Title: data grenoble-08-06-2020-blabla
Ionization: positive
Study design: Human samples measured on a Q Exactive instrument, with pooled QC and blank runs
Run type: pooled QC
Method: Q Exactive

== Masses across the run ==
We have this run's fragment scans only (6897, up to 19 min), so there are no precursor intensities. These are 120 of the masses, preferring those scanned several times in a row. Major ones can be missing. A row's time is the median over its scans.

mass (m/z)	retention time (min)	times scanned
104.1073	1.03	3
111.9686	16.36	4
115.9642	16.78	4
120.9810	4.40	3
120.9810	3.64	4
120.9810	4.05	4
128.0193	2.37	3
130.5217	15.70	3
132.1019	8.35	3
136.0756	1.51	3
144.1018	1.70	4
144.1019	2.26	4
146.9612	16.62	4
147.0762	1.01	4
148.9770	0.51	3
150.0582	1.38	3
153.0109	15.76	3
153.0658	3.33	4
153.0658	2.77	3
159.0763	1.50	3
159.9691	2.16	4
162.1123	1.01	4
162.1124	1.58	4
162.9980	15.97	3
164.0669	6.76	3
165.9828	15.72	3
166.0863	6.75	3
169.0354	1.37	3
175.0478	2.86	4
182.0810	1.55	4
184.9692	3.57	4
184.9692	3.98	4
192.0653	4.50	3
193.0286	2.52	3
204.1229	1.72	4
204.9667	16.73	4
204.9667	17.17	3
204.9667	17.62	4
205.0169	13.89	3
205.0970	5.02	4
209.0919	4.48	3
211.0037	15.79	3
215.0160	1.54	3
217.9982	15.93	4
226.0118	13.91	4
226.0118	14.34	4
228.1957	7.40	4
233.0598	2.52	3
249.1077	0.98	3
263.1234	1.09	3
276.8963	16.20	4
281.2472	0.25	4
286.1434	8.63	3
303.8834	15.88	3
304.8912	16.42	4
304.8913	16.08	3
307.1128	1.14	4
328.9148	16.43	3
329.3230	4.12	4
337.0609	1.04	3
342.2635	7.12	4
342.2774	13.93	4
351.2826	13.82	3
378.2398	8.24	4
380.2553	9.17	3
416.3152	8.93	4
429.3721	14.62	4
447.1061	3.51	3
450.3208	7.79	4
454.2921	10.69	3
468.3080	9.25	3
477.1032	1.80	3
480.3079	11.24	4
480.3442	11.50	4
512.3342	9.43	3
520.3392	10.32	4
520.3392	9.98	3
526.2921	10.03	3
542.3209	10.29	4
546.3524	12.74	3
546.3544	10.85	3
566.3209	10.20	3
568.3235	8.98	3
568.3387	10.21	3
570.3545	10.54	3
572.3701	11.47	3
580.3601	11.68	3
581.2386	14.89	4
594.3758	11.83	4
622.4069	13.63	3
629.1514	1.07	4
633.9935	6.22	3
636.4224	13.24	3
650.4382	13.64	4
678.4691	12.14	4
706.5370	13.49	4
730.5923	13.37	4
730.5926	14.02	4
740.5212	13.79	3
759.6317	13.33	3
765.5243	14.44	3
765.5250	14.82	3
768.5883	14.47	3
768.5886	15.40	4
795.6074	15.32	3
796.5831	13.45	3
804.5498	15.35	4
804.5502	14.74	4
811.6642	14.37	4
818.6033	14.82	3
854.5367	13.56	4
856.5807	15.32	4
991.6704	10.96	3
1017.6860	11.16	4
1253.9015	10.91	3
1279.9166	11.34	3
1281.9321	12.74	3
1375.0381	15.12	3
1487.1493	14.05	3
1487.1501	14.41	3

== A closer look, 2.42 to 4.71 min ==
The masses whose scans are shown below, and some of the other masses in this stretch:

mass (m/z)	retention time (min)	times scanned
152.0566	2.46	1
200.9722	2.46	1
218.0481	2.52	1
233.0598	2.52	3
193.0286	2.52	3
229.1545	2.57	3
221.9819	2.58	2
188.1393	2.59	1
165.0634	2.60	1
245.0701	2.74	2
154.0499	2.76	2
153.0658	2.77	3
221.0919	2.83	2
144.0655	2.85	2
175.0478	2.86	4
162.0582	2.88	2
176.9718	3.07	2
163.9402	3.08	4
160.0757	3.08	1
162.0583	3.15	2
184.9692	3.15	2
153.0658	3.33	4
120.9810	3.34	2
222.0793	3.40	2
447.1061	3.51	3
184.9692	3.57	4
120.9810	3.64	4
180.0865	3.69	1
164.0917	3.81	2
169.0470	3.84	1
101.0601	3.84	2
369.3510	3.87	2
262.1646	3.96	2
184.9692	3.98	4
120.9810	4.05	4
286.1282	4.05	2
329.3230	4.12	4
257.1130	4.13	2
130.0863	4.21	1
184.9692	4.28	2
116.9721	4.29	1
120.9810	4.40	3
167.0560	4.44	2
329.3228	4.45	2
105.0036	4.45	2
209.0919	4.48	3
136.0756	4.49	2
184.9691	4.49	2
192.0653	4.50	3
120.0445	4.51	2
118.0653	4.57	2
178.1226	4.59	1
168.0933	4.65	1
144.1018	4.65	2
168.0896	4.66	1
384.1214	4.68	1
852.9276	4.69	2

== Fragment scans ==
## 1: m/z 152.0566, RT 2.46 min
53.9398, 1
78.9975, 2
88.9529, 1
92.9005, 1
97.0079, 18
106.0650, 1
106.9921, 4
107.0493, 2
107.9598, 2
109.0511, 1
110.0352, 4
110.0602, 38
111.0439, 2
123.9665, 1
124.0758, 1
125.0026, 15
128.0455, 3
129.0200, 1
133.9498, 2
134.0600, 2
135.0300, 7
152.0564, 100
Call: The ion is C5H6N5O+.

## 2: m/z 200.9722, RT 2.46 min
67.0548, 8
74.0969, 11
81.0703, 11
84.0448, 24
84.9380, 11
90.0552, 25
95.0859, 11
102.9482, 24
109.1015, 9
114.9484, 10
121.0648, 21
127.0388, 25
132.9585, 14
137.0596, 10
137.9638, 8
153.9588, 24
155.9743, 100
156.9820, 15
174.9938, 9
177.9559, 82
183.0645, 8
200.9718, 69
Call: Reads as inorganic or metal-containing ion. (p = 0.80)

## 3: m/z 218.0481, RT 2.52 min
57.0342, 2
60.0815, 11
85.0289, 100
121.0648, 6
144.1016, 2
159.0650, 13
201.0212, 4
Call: Tentative composition C8H12NO4S+. This ion alone may not settle the call. (p = 0.73).
Annotated peaks:
- m/z 85.0289 C4H5O2+
- m/z 121.0648 C8H9O+
- m/z 159.0650 C7H11O4+

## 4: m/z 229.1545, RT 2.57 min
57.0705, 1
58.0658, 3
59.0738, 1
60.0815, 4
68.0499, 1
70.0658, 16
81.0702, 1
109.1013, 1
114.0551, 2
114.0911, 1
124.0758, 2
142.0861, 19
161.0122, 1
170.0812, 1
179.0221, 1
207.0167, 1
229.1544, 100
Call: Tentatively Tmap, CC(C(=O)N1CCCC1C(=O)[O-])[N+](C)(C)C (C11H21N2O3, [M]+). (p = 0.70).
Annotated peaks:
- m/z 58.0658 C3H8N+
- m/z 60.0815 C3H10N+
- m/z 70.0658 C4H8N+
- m/z 114.0551 C5H8NO2+
- m/z 114.0911 C6H12NO+
- m/z 124.0758 C7H10NO+
- m/z 142.0861 C7H12NO2+
- m/z 170.0812 C8H12NO3+
- m/z 229.1544 precursor
Ranked candidates for C11H20N2O3 [M]+:
- 70% Tmap, CC(C(=O)N1CCCC1C(=O)[O-])[N+](C)(C)C
- 30% none of these

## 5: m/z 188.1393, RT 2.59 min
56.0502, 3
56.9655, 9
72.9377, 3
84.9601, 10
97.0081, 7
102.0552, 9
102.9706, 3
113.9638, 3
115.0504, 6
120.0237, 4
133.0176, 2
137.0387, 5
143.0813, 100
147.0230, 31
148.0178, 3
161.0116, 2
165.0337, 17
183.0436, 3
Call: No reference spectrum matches. No formula scored well. Losses from the precursor: C2H7N to 143.0813. Low-mass fragments fit 143.0813 C6H11N2O2+, 115.0504 C4H7N2O2+, 102.0552 C4H8NO2+.

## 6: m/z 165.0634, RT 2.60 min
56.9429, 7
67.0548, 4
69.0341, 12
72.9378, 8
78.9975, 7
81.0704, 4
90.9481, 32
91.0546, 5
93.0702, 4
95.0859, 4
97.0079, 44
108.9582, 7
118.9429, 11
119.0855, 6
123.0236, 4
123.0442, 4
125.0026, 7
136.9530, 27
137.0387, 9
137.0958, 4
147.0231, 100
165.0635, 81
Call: The ion is C6H10N2NaO2+. This ion alone may not settle the call. Much of the strong signal is not assigned to this ion.

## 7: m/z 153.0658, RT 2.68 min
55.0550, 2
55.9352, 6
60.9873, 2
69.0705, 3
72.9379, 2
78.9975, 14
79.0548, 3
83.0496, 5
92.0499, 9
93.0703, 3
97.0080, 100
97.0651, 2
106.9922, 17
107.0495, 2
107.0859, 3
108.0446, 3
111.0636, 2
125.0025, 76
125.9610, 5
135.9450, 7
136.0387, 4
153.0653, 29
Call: The ion is C7H9N2O2+. Much of the strong signal is not assigned to this ion.

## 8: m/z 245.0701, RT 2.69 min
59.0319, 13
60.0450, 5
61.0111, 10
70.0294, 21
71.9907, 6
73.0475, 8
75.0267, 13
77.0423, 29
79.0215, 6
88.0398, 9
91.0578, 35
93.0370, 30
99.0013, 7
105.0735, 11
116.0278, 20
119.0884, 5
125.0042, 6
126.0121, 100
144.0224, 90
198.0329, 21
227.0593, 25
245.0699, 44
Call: Ion C8H13N4O3S+, likely [M+H]+ of C8H12N4O3S; structure open. (p = 0.81).
Annotated peaks:
- m/z 60.0450 C2H6NO+
- m/z 61.0111 C2H5S+
- m/z 70.0294 C3H4NO+
- m/z 71.9907 C2H2NS+
- m/z 75.0267 C3H7S+
- m/z 77.0423 C3H9S+
- m/z 79.0215 C2H7OS+
- m/z 88.0398 C3H6NO2+
- m/z 91.0578 C4H11S+
- m/z 93.0370 C3H9OS+
- m/z 99.0013 C3H3N2S+
- m/z 105.0735 C5H13S+
- m/z 116.0278 C3H6N3S+
- m/z 126.0121 C4H4N3S+
- m/z 144.0224 C4H6N3OS+
- m/z 198.0329 C7H8N3O2S+
- m/z 227.0593 C8H11N4O2S+
- m/z 245.0699 precursor
Ranked candidates for C8H12N4O3S [M+H]+:
- 15% CON=C(C(=O)NCCO)c1csc(N)n1
- 85% none of these

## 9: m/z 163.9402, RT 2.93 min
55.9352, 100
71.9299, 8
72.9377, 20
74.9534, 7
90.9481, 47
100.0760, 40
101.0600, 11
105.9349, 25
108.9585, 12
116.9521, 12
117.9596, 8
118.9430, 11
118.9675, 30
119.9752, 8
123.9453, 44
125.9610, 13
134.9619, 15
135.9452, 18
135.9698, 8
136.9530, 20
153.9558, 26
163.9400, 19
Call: Reads as inorganic or metal-containing ion. (p = 0.80)

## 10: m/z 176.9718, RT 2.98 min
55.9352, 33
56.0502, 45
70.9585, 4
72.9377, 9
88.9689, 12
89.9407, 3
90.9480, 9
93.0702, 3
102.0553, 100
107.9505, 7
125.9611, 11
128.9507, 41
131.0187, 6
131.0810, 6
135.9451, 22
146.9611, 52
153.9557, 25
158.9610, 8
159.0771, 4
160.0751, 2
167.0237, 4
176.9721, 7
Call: Likely iron adduct ion: FeC3H7NO4+. This scan alone may not settle the call. (p = 0.92)

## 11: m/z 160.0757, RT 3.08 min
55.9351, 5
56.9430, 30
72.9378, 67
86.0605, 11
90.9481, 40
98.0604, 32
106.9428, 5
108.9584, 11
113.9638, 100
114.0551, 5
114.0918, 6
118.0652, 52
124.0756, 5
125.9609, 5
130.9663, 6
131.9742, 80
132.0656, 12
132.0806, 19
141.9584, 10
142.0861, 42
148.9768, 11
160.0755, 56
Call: Tentative composition C10H10NO+. This spectrum alone may not be enough to confirm it. Much of the strong signal is not assigned to this ion.

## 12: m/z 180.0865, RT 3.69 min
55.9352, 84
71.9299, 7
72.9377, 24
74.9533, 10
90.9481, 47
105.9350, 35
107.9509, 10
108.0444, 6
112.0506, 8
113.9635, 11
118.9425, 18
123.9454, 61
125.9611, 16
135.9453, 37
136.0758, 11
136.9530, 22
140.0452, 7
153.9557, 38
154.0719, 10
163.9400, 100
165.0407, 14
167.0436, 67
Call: The ion is C6H14NO5+. This ion alone may not settle the call. Much of the strong signal is not assigned to this ion.

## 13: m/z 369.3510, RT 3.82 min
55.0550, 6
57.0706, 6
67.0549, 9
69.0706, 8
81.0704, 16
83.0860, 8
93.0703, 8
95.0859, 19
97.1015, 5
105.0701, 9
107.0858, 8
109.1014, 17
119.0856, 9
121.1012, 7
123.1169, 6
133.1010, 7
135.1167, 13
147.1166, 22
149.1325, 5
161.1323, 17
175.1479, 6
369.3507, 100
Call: Tentatively 5-beta-cholestan-3-beta,6-beta-diol, CC(C)CCCC(C)C1CCC2C3CC(O)C4CC(O)CCC4(C)C3CCC12C or a related isomer (C27H48O2, [M+H-2H2O]+). (p = 0.67).
Annotated peaks:
- m/z 55.0550 C4H7+
- m/z 57.0706 C4H9+
- m/z 67.0549 C5H7+
- m/z 69.0706 C5H9+
- m/z 81.0704 C6H9+
- m/z 83.0860 C6H11+
- m/z 93.0703 C7H9+
- m/z 95.0859 C7H11+
- m/z 97.1015 C7H13+
- m/z 105.0701 C8H9+
- m/z 107.0858 C8H11+
- m/z 109.1014 C8H13+
- m/z 119.0856 C9H11+
- m/z 121.1012 C9H13+
- m/z 123.1169 C9H15+
- m/z 133.1010 C10H13+
- m/z 135.1167 C10H15+
- m/z 147.1166 C11H15+
- m/z 149.1325 C11H17+
- m/z 161.1323 C12H17+
- m/z 175.1479 C13H19+
- m/z 369.3507 precursor

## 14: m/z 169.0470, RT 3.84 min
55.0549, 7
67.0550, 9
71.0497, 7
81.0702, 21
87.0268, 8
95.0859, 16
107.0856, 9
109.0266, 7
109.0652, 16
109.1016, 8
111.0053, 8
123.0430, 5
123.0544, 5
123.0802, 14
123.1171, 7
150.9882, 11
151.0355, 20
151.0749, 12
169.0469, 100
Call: Ion C6H10NaO4+, likely [M+Na]+ of C6H10O4; structure open.

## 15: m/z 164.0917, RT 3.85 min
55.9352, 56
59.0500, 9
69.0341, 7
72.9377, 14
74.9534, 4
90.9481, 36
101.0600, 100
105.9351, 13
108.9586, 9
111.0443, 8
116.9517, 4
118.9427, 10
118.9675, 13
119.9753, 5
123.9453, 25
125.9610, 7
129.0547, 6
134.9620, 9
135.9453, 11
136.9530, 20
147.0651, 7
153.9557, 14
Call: Elutes with scan 14, and the two masses fit one molecule, C6H10O4, as [M+Na]+ there and [M+NH4]+ here. So this ion is probably C6H14NO4+.

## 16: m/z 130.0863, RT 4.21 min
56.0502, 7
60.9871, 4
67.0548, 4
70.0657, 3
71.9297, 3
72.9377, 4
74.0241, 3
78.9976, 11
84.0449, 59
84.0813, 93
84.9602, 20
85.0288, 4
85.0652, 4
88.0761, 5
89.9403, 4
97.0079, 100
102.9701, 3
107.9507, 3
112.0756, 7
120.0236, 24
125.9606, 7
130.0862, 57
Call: The ion is C6H12NO2+.

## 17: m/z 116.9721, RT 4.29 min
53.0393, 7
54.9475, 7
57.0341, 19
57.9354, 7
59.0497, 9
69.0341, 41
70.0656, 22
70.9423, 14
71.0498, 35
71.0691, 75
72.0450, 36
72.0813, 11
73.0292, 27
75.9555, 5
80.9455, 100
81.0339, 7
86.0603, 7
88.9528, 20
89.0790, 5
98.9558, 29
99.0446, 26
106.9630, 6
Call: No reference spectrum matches. No formula scored well.

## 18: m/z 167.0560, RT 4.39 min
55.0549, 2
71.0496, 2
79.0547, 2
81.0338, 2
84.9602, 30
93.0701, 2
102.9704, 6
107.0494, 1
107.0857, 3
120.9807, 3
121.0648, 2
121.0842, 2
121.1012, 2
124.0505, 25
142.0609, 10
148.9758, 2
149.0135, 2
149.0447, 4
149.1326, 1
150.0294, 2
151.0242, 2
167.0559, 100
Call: Ion C6H7N4O2+, likely [M+H]+ of C6H6N4O2; structure open.

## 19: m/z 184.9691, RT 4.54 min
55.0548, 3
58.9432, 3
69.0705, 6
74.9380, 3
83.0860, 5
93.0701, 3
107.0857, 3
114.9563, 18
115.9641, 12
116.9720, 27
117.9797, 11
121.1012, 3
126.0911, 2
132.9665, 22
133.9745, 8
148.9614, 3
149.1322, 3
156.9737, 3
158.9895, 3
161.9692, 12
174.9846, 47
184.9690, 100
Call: Reads as inorganic or metal-containing ion. (p = 0.80)

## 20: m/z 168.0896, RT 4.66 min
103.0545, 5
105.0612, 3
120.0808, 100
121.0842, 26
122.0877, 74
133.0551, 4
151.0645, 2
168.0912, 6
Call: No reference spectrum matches. No formula scored well. Low-mass fragments fit 120.0808 C8H10N+, 103.0545 C8H7+. Often a marker: 120.0808 (phenylalanine immonium); isomers are possible.

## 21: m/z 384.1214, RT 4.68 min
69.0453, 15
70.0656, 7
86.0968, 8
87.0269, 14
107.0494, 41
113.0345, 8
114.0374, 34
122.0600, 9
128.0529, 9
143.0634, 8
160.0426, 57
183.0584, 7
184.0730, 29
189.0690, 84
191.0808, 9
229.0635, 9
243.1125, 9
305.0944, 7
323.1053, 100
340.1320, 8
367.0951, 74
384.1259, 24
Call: Ion C16H22N3O6S+, likely [M+H]+ of C16H21N3O6S; structure open. (p = 0.80).
Annotated peaks:
- m/z 69.0453 C3H5N2+
- m/z 70.0656 C4H8N+
- m/z 86.0968 C5H12N+
- m/z 87.0269 C4H7S+
- m/z 107.0494 C7H7O+
- m/z 113.0345 C4H5N2O2+
- m/z 114.0374 C5H8NS+
- m/z 122.0600 C7H8NO+
- m/z 128.0529 C6H10NS+
- m/z 143.0634 C6H11N2S+
- m/z 160.0426 C6H10NO2S+
- m/z 183.0584 C8H11N2OS+
- m/z 189.0690 C7H13N2O2S+
- m/z 243.1125 C14H15N2O2+
- m/z 384.1259 precursor
Ranked candidates for C16H21N3O6S [M+H]+:
- 50% amoxicilloic acid, CC1(C)SC(C(NC(=O)C(N)c2ccc(O)cc2)C(=O)O)NC1C(=O)O
- 4% CC(C)(S)C(N=CC(NC(=O)C(N)c1ccc(O)cc1)C(=O)O)C(=O)O
- 46% none of these

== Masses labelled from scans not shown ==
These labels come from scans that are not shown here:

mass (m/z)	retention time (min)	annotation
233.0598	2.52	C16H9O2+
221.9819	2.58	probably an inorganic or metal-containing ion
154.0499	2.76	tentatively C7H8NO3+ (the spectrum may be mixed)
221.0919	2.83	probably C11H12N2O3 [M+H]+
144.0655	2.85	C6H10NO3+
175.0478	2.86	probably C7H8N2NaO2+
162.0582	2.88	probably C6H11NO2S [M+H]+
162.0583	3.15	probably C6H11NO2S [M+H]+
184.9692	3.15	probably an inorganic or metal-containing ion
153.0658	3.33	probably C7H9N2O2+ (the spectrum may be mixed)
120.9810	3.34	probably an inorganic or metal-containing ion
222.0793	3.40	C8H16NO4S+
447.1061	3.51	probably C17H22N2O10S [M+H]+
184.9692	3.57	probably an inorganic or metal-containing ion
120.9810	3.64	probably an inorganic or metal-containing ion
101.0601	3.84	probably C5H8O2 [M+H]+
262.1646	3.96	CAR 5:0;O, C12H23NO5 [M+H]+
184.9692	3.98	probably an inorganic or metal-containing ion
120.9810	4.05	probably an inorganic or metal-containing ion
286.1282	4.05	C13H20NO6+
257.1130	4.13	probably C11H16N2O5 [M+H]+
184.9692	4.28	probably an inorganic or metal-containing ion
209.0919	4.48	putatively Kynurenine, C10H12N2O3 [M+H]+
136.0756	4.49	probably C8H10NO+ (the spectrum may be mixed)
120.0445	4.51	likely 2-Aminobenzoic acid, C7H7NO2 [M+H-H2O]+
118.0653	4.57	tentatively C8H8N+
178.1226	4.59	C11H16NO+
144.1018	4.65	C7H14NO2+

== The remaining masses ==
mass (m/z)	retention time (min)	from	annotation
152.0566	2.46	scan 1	probably C5H6N5O+
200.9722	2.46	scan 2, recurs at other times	probably an inorganic or metal-containing ion (perhaps background, or a peak's tail)
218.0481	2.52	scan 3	tentatively C8H12NO4S+
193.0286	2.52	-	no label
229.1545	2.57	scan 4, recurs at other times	tentatively Tmap, C11H21N2O3 [M]+ (perhaps background, or a peak's tail)
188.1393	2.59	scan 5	no label
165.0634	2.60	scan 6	probably C6H10N2NaO2+ (the spectrum may be mixed)
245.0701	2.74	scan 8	probably C8H12N4O3S [M+H]+
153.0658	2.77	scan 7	probably C7H9N2O2+ (the spectrum may be mixed)
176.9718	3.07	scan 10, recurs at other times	probably an iron adduct ion (perhaps background, or a peak's tail)
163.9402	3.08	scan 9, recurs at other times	probably an inorganic or metal-containing ion (perhaps background, or a peak's tail)
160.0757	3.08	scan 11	tentatively C10H10NO+ (the spectrum may be mixed)
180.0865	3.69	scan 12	probably C6H14NO5+ (the spectrum may be mixed)
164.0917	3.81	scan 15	probably C6H10O4 [M+NH4]+ (the spectrum may be mixed)
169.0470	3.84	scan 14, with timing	probably [M+Na]+ of the molecule that gives 164.0917 (C6H10O4)
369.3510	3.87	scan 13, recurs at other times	tentatively 5-beta-cholestan-3-beta,6-beta-diol or an isomer, C27H48O2 [M+H-2H2O]+ (perhaps background, or a peak's tail)
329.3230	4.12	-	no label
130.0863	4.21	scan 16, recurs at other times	probably C6H12NO2+ (perhaps background, or a peak's tail)
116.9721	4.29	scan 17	no label
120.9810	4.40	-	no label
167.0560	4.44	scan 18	probably C6H6N4O2 [M+H]+
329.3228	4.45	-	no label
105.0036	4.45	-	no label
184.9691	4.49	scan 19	probably an inorganic or metal-containing ion
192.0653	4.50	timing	probably [M+H-NH3]+ of the molecule that gives 209.0919 (putatively Kynurenine)
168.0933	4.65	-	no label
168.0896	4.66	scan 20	no label
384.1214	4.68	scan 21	probably C16H21N3O6S [M+H]+
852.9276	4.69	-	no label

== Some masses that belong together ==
- At 3.81 min, 2 masses probably come from one molecule, C6H10O4: 164.0917 [M+NH4]+ and 169.0470 [M+Na]+.
- At 4.48 min, 2 masses probably come from one molecule, putatively Kynurenine (C10H12N2O3): 209.0919 [M+H]+ and 192.0653 [M+H-NH3]+.